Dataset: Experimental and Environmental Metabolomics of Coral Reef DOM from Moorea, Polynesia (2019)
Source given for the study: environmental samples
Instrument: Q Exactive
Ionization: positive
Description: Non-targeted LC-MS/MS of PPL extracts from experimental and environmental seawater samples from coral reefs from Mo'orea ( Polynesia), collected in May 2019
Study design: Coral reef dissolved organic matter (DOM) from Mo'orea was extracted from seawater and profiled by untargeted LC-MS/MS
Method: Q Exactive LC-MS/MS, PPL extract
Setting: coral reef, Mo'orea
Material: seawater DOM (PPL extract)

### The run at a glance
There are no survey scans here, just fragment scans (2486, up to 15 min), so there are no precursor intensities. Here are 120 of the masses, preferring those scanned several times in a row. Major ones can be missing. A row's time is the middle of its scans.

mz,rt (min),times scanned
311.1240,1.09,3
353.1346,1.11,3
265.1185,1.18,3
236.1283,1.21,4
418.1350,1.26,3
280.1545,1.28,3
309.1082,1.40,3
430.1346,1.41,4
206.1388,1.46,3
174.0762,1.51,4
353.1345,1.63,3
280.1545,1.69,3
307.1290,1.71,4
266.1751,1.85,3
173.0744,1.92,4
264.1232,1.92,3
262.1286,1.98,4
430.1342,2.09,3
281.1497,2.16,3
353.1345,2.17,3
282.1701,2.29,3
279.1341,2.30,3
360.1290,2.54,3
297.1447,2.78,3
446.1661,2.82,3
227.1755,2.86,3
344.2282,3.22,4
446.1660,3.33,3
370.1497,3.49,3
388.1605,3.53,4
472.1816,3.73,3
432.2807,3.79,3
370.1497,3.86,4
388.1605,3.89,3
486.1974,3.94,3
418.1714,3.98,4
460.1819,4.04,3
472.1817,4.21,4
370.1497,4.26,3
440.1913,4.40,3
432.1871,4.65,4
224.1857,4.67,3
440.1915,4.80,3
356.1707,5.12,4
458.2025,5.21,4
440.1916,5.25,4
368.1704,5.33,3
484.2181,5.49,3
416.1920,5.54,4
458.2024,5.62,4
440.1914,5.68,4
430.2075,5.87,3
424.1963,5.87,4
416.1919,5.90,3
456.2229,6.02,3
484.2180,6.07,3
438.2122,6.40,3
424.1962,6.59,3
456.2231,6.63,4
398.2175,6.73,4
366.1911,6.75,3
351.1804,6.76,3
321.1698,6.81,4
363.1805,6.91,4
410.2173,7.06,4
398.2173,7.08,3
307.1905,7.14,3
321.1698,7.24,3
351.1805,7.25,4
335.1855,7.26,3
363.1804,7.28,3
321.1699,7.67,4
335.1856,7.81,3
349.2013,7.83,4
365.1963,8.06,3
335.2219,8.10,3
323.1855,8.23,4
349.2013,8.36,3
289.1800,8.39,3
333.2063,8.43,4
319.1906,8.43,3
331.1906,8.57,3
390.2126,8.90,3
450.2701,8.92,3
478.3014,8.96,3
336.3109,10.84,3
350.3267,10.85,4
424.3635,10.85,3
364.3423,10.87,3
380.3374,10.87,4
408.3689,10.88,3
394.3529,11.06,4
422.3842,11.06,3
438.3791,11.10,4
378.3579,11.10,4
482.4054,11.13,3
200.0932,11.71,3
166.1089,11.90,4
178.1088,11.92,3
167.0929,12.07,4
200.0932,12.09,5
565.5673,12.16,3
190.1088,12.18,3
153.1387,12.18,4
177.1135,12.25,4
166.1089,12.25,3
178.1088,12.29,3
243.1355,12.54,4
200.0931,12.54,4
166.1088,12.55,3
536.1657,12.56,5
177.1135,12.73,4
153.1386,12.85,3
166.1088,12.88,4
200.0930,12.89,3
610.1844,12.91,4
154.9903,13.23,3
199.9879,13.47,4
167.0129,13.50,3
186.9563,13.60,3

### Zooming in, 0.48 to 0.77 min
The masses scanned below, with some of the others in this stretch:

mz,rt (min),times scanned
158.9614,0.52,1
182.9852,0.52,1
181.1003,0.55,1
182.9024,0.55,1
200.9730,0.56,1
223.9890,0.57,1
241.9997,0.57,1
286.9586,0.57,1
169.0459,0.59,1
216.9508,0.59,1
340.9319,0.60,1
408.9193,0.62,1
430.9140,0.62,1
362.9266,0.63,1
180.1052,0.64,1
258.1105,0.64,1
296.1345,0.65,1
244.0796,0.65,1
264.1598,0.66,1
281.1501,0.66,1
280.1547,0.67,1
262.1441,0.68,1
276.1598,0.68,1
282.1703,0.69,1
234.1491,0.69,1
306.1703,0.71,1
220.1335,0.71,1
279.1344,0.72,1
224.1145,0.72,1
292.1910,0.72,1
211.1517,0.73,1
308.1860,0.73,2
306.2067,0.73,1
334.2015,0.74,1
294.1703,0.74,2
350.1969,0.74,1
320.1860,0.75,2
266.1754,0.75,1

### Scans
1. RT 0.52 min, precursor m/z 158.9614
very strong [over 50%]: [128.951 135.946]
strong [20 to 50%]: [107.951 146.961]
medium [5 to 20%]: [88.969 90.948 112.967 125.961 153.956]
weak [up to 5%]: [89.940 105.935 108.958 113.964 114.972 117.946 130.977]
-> Reads as salt cluster ion. (p = 0.80)

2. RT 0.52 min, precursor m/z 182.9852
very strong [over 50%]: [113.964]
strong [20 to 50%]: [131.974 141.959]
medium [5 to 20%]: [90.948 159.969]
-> Reads as inorganic or metal-containing ion. (p = 0.80)

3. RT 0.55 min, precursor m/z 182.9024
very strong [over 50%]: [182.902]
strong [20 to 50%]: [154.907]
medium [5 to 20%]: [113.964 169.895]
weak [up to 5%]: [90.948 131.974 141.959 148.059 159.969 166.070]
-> Reads as inorganic or metal-containing ion. (p = 0.80)

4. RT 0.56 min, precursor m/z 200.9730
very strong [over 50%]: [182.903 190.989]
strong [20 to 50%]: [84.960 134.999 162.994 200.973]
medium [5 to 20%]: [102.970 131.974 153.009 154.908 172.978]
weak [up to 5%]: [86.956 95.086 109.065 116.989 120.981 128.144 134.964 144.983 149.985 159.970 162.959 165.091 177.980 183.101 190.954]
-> Probably not a sample metabolite as such: calcium adduct ion, CaC8H3NO3+. (p = 0.93)

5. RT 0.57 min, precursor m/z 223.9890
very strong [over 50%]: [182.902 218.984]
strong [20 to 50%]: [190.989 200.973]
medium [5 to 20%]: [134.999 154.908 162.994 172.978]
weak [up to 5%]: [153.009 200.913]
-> Reads as inorganic or metal-containing ion. (p = 0.80)

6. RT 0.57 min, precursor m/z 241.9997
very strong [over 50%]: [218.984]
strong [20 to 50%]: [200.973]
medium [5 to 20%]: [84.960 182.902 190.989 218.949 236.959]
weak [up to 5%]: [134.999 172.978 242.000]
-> Reads as inorganic or metal-containing ion. (p = 0.80)

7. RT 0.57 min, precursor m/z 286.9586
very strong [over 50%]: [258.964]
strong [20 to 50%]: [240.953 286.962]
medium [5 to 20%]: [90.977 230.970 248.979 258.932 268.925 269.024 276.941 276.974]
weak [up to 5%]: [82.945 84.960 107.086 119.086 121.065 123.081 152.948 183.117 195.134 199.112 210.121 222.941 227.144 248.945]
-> Reads as inorganic or metal-containing ion. (p = 0.80)

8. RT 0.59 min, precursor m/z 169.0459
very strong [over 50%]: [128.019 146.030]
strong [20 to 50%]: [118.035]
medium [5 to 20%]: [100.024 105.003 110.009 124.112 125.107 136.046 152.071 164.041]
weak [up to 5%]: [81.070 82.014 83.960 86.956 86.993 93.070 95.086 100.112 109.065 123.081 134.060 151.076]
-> Probably not a sample metabolite as such: magnesium adduct ion, MgC5H9N2O3+. A better scan would help confirm this. (p = 0.91)

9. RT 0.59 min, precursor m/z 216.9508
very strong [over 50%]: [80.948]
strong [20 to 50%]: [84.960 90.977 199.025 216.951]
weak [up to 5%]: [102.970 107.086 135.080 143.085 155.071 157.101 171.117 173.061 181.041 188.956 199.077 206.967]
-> Reads as inorganic or metal-containing ion. (p = 0.80)

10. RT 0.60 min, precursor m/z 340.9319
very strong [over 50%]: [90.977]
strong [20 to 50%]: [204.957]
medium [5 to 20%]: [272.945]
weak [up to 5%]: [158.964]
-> Reads as inorganic or metal-containing ion. (p = 0.80)

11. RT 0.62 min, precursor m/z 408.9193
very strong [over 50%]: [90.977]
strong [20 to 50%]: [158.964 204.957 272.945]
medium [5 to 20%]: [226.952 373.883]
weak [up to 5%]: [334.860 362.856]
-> Reads as inorganic or metal-containing ion. (p = 0.80)

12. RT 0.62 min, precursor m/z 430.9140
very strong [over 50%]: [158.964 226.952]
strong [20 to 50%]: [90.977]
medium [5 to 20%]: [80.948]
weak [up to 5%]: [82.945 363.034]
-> Reads as salt cluster ion. (p = 0.80)

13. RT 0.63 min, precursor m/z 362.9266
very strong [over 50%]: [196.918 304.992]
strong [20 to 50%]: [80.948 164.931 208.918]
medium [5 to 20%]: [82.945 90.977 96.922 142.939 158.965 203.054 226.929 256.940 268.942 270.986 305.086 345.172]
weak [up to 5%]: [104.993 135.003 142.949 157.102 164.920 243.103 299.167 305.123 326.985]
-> Reads as salt cluster ion. (p = 0.80)

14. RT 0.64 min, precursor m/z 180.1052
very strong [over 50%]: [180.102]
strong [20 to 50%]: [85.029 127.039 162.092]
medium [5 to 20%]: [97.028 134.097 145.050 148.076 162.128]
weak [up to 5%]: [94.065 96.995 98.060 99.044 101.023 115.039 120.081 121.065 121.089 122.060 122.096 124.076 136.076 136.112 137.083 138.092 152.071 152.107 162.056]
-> No confident match or formula.

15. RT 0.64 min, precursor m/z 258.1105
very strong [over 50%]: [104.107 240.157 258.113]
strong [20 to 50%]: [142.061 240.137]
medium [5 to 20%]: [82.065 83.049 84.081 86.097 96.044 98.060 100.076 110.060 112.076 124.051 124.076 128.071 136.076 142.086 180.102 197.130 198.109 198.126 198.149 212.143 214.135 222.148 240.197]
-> Composition C8H21NO6P+; not identified further. (p = 0.96). Class: Glycerophospholipids. A better scan would help confirm this.
Annotated peaks: m/z 82.065 C5H8N+; m/z 83.049 C5H7O+; m/z 84.081 C5H10N+; m/z 86.097 C5H12N+; m/z 96.044 C5H6NO+; m/z 98.060 C5H8NO+; m/z 100.076 C5H10NO+; m/z 104.107 C5H14NO+; m/z 110.060 C6H8NO+; m/z 112.076 C6H10NO+; m/z 124.076 C7H10NO+; m/z 128.071 C6H10NO2+; m/z 136.076 C8H10NO+; m/z 142.086 C7H12NO2+; m/z 258.113 C8H21NO6P+ (precursor)

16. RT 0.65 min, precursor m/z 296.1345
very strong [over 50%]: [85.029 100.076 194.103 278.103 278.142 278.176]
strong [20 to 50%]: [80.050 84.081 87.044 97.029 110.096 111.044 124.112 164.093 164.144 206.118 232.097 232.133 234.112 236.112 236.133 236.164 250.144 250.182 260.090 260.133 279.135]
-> Composition C11H22NO8+; not identified further. A better scan would help confirm this.

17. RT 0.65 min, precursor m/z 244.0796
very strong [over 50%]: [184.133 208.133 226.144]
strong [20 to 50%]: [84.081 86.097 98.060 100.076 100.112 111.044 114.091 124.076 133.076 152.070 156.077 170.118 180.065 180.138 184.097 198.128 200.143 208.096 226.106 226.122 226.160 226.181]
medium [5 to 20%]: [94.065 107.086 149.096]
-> Best ion formula, uncertain: C8H15NNaO6+. A better scan would help confirm this.

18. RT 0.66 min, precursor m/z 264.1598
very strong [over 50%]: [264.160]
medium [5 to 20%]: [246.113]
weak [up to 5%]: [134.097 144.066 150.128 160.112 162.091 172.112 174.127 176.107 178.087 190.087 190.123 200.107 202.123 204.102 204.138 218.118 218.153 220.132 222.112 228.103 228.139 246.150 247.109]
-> Composition C15H22NO3+; not identified further. (p = 0.95).
Annotated peaks: m/z 134.097 C9H12N+; m/z 144.066 C6H10NO3+; m/z 150.128 C10H16N+; m/z 160.112 C11H14N+; m/z 162.091 C10H12NO+; m/z 172.112 C12H14N+ (C3H8O3 lost); m/z 174.127 C12H16N+ (C3H6O3 lost); m/z 176.107 C11H14NO+ (C4H8O2 lost); m/z 178.087 C10H12NO2+ (C5H10O lost); m/z 190.087 C11H12NO2+ (C4H10O lost); m/z 190.123 C12H16NO+ (C3H6O2 lost); m/z 200.107 C13H14NO+; m/z 202.123 C13H16NO+ (C2H6O2 lost); m/z 204.102 C12H14NO2+ (C3H8O lost); m/z 204.138 C13H18NO+ (C2H4O2 lost); m/z 218.118 C13H16NO2+ (C2H6O lost); m/z 218.153 C14H20NO+ (CH2O2 lost); m/z 228.139 C15H18NO+ (2 H2O lost); m/z 246.150 C15H20NO2+ (H2O lost); m/z 264.160 C15H22NO3+ (precursor)

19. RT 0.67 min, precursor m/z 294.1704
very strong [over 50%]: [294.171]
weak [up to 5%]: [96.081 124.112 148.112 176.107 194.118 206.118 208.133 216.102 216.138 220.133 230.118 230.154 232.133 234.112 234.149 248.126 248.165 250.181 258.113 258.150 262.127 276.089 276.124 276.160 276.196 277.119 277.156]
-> Composition C16H24NO4+; not identified further. A better scan would help confirm this. (p = 0.97).
Annotated peaks: m/z 96.081 C6H10N+; m/z 124.112 C8H14N+; m/z 148.112 C10H14N+; m/z 176.107 C11H14NO+; m/z 194.118 C11H16NO2+; m/z 206.118 C12H16NO2+ (C4H8O2 lost); m/z 208.133 C12H18NO2+ (C4H6O2 lost); m/z 216.102 C13H14NO2+; m/z 216.138 C14H18NO+ (C2H6O3 lost); m/z 220.133 C13H18NO2+ (C3H6O2 lost); m/z 230.118 C14H16NO2+; m/z 230.154 C15H20NO+ (CH2O2 + H2O lost); m/z 232.133 C14H18NO2+ (C2H6O2 lost); m/z 234.112 C13H16NO3+ (C3H8O lost); m/z 234.149 C14H20NO2+ (C2H4O2 lost); m/z 248.165 C15H22NO2+ (CH2O2 lost); m/z 258.150 C16H20NO2+ (2 H2O lost); m/z 276.160 C16H22NO3+ (H2O lost); m/z 294.171 C16H24NO4+ (precursor)

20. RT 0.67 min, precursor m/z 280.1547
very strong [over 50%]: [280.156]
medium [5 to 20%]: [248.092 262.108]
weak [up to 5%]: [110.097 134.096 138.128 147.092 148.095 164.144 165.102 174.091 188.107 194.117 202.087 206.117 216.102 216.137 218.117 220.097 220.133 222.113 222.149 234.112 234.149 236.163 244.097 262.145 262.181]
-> Composition C15H22NO4+; not identified further. A better scan would help confirm this.

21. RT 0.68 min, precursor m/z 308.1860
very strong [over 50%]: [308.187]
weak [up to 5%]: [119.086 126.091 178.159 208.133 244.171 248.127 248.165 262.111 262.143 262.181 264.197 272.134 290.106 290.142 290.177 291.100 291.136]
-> Best ion formula, uncertain: C17H26NO4+. A better scan would help confirm this.

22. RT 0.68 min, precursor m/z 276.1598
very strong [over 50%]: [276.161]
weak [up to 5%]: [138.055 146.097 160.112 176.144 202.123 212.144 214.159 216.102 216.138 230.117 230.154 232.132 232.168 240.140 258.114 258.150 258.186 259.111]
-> Composition C16H22NO3+; not identified further. (p = 1.00).
Annotated peaks: m/z 138.055 C7H8NO2+; m/z 146.097 C10H12N+; m/z 160.112 C11H14N+; m/z 176.144 C12H18N+; m/z 202.123 C13H16NO+ (C3H6O2 lost); m/z 212.144 C15H18N+ (CH2O2 + H2O lost); m/z 214.159 C15H20N+ (CH2O3 lost); m/z 216.102 C13H14NO2+ (C3H8O lost); m/z 216.138 C14H18NO+ (C2H4O2 lost); m/z 230.117 C14H16NO2+ (C2H6O lost); m/z 230.154 C15H20NO+ (CH2O2 lost); m/z 276.161 C16H22NO3+ (precursor)
Structure candidates for C16H21NO3 [M+H]+, most likely first: O=C1CC2=C(CCCN3CCC4=CCC(O)CC423)CO1 (0.11); Annotine, CC12CC34C5CCCN3CC=CC4(O)C1CC5OC2=O (0.07); Annotinine, CC1CC23C4CCCN2CC2OC2C13C1CC4OC1=O (0.05); not listed (0.77)

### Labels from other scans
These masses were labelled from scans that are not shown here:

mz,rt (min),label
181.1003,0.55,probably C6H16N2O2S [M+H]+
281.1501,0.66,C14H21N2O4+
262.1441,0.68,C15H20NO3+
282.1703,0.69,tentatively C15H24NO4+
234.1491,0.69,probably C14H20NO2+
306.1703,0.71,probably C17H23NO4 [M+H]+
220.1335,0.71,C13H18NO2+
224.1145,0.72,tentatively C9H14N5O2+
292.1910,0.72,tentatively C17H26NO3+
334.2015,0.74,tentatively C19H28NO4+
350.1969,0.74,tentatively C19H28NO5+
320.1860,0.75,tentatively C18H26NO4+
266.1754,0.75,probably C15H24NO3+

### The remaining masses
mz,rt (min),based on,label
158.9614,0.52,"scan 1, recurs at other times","probably a salt cluster ion (perhaps background, or a peak's tail)"
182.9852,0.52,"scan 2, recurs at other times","probably an inorganic or metal-containing ion (perhaps background, or a peak's tail)"
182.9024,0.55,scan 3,probably an inorganic or metal-containing ion
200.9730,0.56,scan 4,probably a calcium adduct ion
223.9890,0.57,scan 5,probably an inorganic or metal-containing ion
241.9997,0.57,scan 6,probably an inorganic or metal-containing ion
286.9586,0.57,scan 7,probably an inorganic or metal-containing ion
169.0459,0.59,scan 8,probably a magnesium adduct ion
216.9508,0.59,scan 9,probably an inorganic or metal-containing ion
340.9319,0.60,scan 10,probably an inorganic or metal-containing ion
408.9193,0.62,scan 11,probably an inorganic or metal-containing ion
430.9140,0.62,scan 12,probably a salt cluster ion
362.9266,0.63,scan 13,probably a salt cluster ion
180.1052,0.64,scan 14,unassigned
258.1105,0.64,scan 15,probably C8H21NO6P+
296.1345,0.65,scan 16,probably C11H22NO8+
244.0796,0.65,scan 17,tentatively C8H15NNaO6+
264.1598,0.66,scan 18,C15H22NO3+
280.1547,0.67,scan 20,probably C15H22NO4+
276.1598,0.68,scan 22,C16H22NO3+
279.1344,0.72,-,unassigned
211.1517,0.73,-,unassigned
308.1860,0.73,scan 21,tentatively C17H26NO4+
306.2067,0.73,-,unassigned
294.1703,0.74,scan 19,probably C16H24NO4+